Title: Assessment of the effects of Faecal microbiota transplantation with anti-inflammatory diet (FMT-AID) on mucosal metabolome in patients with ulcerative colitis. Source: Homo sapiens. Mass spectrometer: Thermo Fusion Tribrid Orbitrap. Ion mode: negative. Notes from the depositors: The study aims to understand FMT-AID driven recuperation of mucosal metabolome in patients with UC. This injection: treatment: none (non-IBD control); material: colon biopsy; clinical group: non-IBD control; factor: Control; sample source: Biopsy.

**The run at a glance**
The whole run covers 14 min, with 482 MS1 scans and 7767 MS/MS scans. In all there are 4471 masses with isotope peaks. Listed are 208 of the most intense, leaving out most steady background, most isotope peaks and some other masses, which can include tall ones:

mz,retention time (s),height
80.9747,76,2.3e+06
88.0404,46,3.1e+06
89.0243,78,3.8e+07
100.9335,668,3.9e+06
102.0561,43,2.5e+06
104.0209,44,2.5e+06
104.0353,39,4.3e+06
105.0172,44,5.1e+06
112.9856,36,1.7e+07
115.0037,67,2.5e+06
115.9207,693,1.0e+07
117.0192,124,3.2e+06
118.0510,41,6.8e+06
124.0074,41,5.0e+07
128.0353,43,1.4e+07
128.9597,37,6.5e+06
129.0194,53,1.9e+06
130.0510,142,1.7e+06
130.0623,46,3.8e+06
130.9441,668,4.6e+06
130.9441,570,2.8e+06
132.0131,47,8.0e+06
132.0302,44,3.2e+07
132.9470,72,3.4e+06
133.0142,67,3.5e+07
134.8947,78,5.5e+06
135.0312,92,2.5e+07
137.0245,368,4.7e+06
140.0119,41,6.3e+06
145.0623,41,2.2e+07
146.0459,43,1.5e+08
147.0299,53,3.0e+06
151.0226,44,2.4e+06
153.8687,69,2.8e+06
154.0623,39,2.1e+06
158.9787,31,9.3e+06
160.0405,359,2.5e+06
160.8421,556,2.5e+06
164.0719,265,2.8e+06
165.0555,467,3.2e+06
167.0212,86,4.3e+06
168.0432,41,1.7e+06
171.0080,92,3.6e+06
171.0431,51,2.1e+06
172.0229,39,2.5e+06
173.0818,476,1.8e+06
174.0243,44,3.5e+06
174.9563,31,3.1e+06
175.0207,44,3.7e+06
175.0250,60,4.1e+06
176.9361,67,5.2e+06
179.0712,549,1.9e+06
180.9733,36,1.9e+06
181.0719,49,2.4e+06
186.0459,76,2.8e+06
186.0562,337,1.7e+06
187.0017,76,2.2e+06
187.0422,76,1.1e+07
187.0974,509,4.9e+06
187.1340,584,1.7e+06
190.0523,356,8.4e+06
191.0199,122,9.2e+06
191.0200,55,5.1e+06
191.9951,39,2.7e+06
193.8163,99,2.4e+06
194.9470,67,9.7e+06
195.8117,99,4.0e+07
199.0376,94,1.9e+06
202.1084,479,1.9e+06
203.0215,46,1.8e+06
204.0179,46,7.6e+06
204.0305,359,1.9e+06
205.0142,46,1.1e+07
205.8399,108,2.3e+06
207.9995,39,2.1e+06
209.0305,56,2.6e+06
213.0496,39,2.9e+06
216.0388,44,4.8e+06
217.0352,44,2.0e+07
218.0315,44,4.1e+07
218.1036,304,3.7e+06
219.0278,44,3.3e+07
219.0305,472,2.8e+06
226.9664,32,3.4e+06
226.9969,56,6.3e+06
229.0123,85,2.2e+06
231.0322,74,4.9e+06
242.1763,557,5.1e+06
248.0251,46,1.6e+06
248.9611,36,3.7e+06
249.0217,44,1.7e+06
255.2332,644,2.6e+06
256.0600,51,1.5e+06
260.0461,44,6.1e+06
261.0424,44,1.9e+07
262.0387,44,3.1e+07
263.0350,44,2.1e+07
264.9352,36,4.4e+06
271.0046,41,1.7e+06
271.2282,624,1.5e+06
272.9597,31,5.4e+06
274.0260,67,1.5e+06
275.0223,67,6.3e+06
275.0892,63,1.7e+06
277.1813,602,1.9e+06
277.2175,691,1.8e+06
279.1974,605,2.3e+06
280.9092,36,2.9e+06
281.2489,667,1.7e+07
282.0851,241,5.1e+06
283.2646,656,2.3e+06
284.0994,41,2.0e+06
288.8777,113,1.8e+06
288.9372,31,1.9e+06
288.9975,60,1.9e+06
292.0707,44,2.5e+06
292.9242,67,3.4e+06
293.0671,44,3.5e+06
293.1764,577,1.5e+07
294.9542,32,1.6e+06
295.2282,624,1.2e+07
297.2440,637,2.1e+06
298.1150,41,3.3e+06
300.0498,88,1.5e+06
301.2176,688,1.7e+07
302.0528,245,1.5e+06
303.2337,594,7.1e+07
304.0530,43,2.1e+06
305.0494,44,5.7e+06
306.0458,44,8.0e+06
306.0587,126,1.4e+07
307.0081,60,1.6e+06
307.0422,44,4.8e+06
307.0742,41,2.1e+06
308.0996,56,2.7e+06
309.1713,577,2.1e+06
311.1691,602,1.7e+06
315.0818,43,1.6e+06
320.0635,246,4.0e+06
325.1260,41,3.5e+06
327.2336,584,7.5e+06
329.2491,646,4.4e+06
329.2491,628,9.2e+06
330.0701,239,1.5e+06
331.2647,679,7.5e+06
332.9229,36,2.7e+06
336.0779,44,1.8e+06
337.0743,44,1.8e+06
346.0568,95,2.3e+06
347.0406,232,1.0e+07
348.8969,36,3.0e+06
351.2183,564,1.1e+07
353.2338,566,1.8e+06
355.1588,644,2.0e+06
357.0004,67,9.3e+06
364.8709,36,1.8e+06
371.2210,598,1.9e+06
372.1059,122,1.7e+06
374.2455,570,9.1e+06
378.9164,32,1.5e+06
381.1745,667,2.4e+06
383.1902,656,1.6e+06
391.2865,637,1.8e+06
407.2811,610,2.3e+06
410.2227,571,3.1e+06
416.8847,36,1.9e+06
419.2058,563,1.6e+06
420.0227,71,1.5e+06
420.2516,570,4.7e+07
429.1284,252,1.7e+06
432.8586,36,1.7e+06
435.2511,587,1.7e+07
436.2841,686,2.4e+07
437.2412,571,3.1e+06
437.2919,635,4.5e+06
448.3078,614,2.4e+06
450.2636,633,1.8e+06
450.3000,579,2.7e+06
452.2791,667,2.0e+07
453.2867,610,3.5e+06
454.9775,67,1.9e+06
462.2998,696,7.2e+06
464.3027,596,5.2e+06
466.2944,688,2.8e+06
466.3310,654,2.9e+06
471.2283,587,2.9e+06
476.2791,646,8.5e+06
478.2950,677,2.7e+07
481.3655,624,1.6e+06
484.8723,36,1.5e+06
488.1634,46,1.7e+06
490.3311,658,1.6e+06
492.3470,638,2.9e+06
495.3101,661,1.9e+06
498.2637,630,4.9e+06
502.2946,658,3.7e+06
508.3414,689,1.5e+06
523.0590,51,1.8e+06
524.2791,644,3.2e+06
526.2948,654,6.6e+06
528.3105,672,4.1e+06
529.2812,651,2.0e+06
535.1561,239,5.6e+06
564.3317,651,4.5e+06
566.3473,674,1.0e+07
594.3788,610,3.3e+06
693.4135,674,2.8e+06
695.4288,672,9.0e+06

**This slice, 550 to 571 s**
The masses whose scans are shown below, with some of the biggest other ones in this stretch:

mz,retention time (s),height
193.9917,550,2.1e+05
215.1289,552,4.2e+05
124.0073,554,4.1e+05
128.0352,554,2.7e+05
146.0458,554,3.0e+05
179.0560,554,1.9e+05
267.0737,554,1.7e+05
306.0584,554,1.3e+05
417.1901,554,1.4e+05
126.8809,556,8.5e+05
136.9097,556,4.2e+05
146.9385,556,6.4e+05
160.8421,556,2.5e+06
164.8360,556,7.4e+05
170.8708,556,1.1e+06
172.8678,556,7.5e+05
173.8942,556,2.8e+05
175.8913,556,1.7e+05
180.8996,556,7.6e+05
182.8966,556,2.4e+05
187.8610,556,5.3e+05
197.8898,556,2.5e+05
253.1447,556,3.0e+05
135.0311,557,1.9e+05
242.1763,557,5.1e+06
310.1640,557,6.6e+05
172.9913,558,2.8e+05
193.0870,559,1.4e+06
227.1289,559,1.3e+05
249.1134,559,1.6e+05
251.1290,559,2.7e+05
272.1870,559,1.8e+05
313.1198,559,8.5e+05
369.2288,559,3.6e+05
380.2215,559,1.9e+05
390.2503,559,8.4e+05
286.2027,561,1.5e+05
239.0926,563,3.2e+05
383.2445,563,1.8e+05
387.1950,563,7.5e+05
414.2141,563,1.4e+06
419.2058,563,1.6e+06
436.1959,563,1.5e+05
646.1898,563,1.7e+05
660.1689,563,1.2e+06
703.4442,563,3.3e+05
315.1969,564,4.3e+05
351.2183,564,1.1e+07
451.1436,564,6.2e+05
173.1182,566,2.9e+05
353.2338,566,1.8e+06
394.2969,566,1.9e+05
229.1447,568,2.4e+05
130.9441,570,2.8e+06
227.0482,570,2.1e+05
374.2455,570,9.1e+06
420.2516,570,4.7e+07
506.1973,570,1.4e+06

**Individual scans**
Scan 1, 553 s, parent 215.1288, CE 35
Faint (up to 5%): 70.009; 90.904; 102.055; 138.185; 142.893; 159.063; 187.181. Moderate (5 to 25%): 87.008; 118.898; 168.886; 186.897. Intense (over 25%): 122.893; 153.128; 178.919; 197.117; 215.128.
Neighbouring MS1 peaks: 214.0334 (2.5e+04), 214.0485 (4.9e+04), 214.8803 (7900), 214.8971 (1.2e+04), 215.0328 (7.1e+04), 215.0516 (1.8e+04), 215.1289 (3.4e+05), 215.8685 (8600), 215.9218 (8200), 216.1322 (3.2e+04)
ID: Likely formula C11H20O4 ([M-H]-, ion C11H19O4-).
Peaks: 87.008 C3H3O3-; 153.128 C10H17O-; 197.117 C11H17O3-; 215.128 C11H19O4- precursor

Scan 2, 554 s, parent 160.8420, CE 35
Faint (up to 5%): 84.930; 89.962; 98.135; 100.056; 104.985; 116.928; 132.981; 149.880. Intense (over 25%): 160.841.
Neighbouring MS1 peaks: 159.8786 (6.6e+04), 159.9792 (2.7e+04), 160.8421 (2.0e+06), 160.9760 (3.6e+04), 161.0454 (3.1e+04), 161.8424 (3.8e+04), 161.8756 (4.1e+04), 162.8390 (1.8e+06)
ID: Likely inorganic or metal-containing ion. A better scan would help confirm this.

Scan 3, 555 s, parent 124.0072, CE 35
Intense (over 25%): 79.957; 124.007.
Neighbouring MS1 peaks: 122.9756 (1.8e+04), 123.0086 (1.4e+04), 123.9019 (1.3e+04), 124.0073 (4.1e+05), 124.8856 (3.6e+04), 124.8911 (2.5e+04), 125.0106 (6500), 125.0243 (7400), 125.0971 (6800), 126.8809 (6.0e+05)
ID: Tentative composition C2H6NO3S-.
Chance of each structure for C2H7NO3S [M-H]-: 0.41 Taurine, NCCS(=O)(=O)O; 0.59 none of these

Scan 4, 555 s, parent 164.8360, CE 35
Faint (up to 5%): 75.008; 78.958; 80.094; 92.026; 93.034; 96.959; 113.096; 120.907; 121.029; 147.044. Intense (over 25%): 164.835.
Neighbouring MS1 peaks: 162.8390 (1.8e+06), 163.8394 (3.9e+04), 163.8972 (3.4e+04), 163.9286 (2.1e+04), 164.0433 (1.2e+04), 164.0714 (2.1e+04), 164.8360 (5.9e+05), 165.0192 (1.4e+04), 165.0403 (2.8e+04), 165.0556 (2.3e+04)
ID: Likely inorganic or metal-containing ion. A better scan would help confirm this.

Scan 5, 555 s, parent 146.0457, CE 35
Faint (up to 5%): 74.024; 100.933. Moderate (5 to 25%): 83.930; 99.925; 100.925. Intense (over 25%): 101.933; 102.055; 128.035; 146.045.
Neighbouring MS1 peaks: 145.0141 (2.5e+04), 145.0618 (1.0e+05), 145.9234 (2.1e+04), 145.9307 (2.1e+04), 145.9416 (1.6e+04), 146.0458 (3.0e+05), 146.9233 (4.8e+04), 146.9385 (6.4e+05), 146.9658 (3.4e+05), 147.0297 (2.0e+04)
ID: [M-H]- of C5H9NO4; probably glutamic acid, NC(CCC(=O)O)C(=O)O or a near isomer.
Peaks: 74.024 C2H4NO2-; 102.055 C4H8NO2-; 128.035 C5H6NO3-; 146.045 C5H8NO4- precursor
Chance of each structure for C5H9NO4 [M-H]-: 0.46 glutamic acid, NC(CCC(=O)O)C(=O)O; 0.54 none of these

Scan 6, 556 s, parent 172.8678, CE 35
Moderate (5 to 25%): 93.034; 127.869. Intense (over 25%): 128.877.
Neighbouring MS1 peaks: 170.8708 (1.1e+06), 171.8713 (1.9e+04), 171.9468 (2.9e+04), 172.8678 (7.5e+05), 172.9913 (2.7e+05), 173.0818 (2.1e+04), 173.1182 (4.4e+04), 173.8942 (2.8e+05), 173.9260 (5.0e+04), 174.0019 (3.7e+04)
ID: Likely inorganic or metal-containing ion.

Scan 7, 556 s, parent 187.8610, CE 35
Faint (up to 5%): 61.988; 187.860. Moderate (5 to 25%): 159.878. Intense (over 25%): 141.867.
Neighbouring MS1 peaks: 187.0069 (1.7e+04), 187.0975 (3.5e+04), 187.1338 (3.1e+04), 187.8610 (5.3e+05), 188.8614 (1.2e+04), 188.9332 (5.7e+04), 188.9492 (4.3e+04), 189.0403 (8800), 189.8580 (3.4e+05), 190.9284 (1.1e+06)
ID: Likely inorganic or metal-containing ion.

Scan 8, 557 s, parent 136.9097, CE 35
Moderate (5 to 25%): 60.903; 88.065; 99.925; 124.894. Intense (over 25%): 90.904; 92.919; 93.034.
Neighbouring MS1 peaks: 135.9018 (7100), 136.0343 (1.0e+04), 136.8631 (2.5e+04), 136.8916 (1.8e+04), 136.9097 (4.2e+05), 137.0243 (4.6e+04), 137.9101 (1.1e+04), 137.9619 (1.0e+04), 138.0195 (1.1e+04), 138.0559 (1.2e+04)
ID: Losses from the precursor: CO2 to 92.919, CH2O2 to 90.904.

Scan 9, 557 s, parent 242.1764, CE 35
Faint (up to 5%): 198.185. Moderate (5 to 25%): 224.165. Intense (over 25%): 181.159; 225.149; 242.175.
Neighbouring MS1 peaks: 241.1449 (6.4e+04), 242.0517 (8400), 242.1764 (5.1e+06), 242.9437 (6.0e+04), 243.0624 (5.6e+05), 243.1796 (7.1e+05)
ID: Likely formula C13H25NO3 ([M-H]-, ion C13H24NO3-).
Peaks: 181.159 C12H21O-; 198.185 C12H24NO-; 224.165 C13H22NO2-; 225.149 C13H21O3-; 242.175 C13H24NO3- precursor
Chance of each structure for C13H25NO3 [M-H]-: 0.17 13-amino-13-oxotridecanoic acid, NC(=O)CCCCCCCCCCCC(=O)O (in silico); 0.83 none of these

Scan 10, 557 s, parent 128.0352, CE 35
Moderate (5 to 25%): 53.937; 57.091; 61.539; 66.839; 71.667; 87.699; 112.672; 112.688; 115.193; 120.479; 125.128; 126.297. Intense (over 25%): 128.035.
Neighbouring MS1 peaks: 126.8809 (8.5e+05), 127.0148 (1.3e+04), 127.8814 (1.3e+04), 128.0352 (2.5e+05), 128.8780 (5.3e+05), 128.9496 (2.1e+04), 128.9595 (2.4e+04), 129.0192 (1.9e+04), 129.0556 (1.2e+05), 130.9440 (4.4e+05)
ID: Appears at about the same time as scan 5, which has this ion among its fragments, so it may be a piece broken off in the ion source. Going by this scan only: Tentative composition C5H6NO3-. A better scan would help confirm this.

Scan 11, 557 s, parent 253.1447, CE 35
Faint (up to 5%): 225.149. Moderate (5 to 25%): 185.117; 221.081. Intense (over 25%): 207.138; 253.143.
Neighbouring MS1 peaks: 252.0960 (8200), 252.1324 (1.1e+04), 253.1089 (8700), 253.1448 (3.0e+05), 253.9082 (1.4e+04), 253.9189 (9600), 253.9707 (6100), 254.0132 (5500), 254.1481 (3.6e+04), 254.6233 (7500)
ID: The ion is C14H21O4-.
Peaks: 185.117 C10H17O3-; 207.138 C13H19O2-; 253.143 C14H21O4- precursor

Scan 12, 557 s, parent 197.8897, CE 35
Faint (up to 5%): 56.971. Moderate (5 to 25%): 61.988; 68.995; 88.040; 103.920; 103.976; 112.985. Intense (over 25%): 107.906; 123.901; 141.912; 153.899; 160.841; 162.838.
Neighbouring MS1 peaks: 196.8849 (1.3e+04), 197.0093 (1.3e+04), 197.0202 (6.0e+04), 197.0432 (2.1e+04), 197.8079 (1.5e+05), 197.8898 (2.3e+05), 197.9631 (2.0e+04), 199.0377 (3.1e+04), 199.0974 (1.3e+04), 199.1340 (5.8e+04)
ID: Likely inorganic or metal-containing ion.

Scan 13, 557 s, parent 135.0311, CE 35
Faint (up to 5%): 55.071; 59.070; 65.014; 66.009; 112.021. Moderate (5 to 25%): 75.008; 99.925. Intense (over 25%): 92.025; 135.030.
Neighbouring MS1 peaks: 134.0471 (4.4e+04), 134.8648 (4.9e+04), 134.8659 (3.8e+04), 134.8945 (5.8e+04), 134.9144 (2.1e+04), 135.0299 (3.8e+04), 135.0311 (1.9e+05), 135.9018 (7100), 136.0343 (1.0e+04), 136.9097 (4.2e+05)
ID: Losses from the precursor: HNCO to 92.025. Formula candidates: C5H3N4O-, score 0.62. Under C5H3N4O-: assigned ions: 92.025 C4H2N3-, 65.014 C3HN2-. The spectrum may be mixed.

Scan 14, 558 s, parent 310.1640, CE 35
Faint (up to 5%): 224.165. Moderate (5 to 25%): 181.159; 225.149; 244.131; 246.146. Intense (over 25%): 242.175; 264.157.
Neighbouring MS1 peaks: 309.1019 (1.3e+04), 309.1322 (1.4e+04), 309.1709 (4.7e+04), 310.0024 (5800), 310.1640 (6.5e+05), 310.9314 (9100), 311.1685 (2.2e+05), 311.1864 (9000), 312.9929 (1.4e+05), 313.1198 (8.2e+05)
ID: Comes out with scan 9, and the two masses fit one molecule, C13H25NO3, as [M-H]- there and [M-H+HCOONa]- here. That would make the ion C14H25NNaO5-.
Peaks: 181.159 C12H21O-; 224.165 C13H22NO2-; 225.149 C13H21O3-; 242.175 C13H24NO3-; 246.146 C13H21NNaO2-; 264.157 C13H23NNaO3-

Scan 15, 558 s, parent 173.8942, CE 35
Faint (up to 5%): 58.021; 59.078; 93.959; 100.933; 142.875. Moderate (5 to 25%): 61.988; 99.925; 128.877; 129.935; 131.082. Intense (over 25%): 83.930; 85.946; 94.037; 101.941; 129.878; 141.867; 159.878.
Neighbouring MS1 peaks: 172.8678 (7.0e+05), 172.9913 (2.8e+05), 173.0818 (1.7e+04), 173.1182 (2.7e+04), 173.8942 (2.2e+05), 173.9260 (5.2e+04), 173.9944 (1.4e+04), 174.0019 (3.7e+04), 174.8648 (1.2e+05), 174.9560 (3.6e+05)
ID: Likely inorganic or metal-containing ion.

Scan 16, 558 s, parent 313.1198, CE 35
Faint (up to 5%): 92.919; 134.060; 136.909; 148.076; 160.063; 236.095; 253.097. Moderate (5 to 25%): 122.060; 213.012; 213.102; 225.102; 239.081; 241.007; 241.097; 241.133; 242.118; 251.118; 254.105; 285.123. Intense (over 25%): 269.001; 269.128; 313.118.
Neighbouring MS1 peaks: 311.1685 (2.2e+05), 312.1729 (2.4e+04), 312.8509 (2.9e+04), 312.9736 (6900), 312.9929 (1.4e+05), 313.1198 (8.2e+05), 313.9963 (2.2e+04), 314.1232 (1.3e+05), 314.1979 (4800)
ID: The ion is C17H17N2O4-.
Peaks: 122.060 C7H8NO-; 134.060 C8H8NO-; 148.076 C9H10NO-; 213.102 C13H13N2O-; 225.102 C14H13N2O-; 239.081 C14H11N2O2-; 241.097 C14H13N2O2-; 241.133 C15H17N2O-; 242.118 C15H16NO2-; 251.118 C16H15N2O-; 253.097 C15H13N2O2-; 254.105 C15H14N2O2-•; 269.128 C16H17N2O2-; 285.123 C16H17N2O3-; 313.118 C17H17N2O4- precursor

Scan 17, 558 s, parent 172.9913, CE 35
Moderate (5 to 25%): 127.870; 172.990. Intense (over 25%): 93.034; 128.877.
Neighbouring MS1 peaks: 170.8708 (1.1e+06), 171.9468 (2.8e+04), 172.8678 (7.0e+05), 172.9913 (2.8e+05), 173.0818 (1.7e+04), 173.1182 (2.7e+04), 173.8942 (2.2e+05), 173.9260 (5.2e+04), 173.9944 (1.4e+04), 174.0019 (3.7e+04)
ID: The ion is C6H5O4S-. Much of the strong signal is not assigned to this ion. The spectrum may be mixed.

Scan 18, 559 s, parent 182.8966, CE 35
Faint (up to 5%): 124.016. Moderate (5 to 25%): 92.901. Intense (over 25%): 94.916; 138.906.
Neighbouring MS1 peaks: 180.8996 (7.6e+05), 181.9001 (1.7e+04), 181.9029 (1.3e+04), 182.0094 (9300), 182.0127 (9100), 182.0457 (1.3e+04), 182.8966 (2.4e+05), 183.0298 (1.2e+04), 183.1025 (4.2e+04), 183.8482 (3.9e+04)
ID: Likely inorganic or metal-containing ion.

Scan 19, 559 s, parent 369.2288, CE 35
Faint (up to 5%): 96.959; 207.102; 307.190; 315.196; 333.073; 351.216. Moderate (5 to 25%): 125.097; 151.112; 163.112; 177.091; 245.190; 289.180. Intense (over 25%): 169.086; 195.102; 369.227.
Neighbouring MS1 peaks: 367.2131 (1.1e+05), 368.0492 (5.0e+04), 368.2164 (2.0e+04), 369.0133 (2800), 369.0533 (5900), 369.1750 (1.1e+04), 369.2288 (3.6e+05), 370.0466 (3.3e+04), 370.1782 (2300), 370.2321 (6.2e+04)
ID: Putatively TXB2 (C20H34O6, [M-H]-): CCCCCC(O)C=CC1OC(O)CC(O)C1CC=CCCCC(=O)O.
Peaks: 125.097 C8H13O- (*C=CC(O)CCCCC); 151.112 C10H15O-; 169.086 C9H13O3-; 177.091 C11H13O2-; 195.102 C11H15O3-; 289.180 C18H25O3-; 307.190 C18H27O4-; 369.227 C20H33O6- precursor

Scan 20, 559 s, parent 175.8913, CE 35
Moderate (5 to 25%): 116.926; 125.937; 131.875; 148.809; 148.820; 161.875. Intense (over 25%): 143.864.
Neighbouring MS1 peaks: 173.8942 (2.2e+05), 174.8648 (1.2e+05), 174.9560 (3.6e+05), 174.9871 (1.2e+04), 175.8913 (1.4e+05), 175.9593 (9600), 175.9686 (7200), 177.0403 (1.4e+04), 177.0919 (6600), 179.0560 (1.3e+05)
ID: Likely inorganic or metal-containing ion.

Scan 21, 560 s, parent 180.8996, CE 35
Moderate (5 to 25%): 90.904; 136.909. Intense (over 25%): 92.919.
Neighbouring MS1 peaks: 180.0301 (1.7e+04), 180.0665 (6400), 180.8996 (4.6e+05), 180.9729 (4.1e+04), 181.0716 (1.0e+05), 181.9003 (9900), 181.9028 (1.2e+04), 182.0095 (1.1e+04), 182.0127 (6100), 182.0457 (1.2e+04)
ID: Likely inorganic or metal-containing ion.

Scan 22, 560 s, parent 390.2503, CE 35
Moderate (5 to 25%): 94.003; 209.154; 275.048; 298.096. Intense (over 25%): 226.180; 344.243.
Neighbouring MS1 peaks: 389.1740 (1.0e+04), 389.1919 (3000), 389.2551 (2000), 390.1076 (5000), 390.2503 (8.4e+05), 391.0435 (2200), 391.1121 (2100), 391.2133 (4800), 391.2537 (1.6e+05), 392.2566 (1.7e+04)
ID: Tentative composition C19H36NO7-.
Peaks: 209.154 C13H21O2-; 226.180 C13H24NO2-; 344.243 C18H34NO5-

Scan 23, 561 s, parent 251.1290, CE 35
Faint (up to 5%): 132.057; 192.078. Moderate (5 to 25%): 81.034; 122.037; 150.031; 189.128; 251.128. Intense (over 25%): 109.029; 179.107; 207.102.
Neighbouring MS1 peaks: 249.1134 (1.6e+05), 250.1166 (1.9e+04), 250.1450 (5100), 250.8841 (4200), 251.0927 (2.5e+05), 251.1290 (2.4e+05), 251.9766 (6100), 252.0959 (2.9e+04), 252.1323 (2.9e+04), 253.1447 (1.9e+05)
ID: Likely formula C14H20O4 ([M-H]-, ion C14H19O4-).
Peaks: 81.034 C5H5O-; 109.029 C6H5O2-; 122.037 C7H6O2-•; 150.031 C8H6O3-•; 179.107 C11H15O2-; 189.128 C13H17O-; 207.102 C12H15O3-; 251.128 C14H19O4- precursor

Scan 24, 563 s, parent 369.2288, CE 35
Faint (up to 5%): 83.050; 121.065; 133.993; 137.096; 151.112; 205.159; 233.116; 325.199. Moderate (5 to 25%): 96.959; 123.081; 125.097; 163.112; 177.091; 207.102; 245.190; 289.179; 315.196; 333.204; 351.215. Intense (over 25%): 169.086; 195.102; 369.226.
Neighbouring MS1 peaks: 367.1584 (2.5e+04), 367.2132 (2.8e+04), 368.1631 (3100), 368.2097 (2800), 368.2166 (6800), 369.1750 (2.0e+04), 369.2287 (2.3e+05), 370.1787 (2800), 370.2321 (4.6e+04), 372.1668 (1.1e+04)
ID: [M-H]- of C20H34O6. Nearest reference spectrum TXB2, CCCCCC(O)C=CC1OC(O)CC(O)C1CC=CCCCC(=O)O; the fit is partial, so an isomer is as likely.
Peaks: 125.097 C8H13O-; 151.112 C10H15O-; 163.112 C11H15O-; 169.086 C9H13O3-; 177.091 C11H13O2-; 195.102 C11H15O3-; 245.190 C17H25O-; 289.179 C18H25O3-; 315.196 C20H27O3-; 325.199 C18H29O5-; 333.204 C20H29O4-; 369.226 C20H33O6- precursor

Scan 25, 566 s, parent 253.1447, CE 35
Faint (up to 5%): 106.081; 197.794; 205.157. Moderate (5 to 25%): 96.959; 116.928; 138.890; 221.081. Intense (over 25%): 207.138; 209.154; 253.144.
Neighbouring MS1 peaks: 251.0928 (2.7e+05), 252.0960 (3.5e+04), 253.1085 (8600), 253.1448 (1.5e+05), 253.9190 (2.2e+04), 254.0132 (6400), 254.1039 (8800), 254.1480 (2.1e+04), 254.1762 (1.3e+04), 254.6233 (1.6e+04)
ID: The ion is C14H21O4-.
Peaks: 207.138 C13H19O2-; 209.154 C13H21O2-; 253.144 C14H21O4- precursor

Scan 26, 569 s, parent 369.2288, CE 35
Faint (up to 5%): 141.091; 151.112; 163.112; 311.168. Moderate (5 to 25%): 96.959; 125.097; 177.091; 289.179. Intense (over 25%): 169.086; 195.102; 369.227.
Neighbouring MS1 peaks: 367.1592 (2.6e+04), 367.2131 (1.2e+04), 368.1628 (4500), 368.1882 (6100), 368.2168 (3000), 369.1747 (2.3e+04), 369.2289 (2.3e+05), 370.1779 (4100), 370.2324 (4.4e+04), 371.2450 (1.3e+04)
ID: TXB2, C20H34O6, [M-H]-, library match (level 2). SMILES CCCCCC(O)C=CC1OC(O)CC(O)C1CC=CCCCC(=O)O.
Peaks: 125.097 C8H13O- (*C=CC(O)CCCCC); 141.091 C8H13O2-; 151.112 C10H15O-; 169.086 C9H13O3-; 177.091 C11H13O2-; 195.102 C11H15O3-; 289.179 C18H25O3-; 369.227 C20H33O6- precursor

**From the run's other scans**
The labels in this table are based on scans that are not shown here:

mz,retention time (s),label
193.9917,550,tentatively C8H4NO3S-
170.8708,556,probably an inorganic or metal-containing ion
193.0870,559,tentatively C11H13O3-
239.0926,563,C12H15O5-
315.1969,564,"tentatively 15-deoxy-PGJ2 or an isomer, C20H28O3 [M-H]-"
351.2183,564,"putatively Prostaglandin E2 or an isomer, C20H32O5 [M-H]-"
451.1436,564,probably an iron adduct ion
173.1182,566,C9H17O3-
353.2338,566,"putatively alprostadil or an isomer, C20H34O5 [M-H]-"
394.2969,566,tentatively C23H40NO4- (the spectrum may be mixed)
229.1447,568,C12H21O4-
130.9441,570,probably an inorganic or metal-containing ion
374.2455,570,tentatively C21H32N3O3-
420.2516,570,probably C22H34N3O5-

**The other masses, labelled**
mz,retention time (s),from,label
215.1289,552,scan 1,probably C11H20O4 [M-H]-
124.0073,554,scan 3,tentatively C2H6NO3S-
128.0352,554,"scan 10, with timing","C5H6NO3-, probably an in-source fragment of the molecule that gives 146.0458 (likely glutamic acid or an isomer)"
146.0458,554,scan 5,"likely glutamic acid or an isomer, C5H9NO4 [M-H]-"
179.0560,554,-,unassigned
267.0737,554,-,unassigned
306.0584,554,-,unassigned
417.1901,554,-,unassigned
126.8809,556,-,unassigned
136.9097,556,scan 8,unassigned
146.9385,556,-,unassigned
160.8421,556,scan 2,probably an inorganic or metal-containing ion
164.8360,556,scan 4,probably an inorganic or metal-containing ion
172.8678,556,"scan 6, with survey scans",probably an isotope peak of 170.8708
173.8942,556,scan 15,probably an inorganic or metal-containing ion
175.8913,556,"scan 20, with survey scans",probably an isotope peak of 173.8942
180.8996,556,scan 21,probably an inorganic or metal-containing ion
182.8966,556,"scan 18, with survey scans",probably an isotope peak of 180.8996
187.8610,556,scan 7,probably an inorganic or metal-containing ion
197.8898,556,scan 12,probably an inorganic or metal-containing ion
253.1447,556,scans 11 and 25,C14H21O4-
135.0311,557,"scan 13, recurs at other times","unassigned (perhaps background, or a peak's tail)"
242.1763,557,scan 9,probably C13H25NO3 [M-H]-
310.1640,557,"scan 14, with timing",probably [M-H+HCOONa]- of the molecule that gives 242.1763 (C13H25NO3)
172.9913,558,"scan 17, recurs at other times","probably C6H5O4S- (the spectrum may be mixed) (perhaps background, or a peak's tail)"
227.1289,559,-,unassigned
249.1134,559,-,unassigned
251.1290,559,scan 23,probably C14H20O4 [M-H]-
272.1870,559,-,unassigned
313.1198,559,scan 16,C17H17N2O4-
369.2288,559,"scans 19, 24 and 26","putatively TXB2, C20H34O6 [M-H]-"
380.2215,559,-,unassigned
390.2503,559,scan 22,tentatively C19H36NO7-
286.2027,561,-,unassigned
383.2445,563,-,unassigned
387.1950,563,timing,probably [M+Cl]- of the molecule that gives 351.2183 (putatively Prostaglandin E2 or an isomer)
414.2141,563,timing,probably [M+NO3]- of the molecule that gives 351.2183 (putatively Prostaglandin E2 or an isomer)
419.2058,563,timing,probably [M-H+HCOONa]- of the molecule that gives 351.2183 (putatively Prostaglandin E2 or an isomer)
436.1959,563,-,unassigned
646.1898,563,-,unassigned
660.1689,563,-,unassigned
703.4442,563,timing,probably [2M-H]- of the molecule that gives 351.2183 (putatively Prostaglandin E2 or an isomer)
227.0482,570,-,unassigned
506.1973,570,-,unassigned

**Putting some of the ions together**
- At 554 s, 2 masses probably come from one molecule, likely glutamic acid or an isomer (C5H9NO4): 146.0458 [M-H]- and 128.0352 fragment.
- At 557 s, 2 masses probably come from one molecule, C13H25NO3: 242.1763 [M-H]- and 310.1640 [M-H+HCOONa]-.
- At 564 s, 5 masses probably come from one molecule, putatively Prostaglandin E2 or an isomer (C20H32O5): 351.2183 [M-H]-, 387.1950 [M+Cl]-, 414.2141 [M+NO3]-, 419.2058 [M-H+HCOONa]- and 703.4442 [2M-H]-.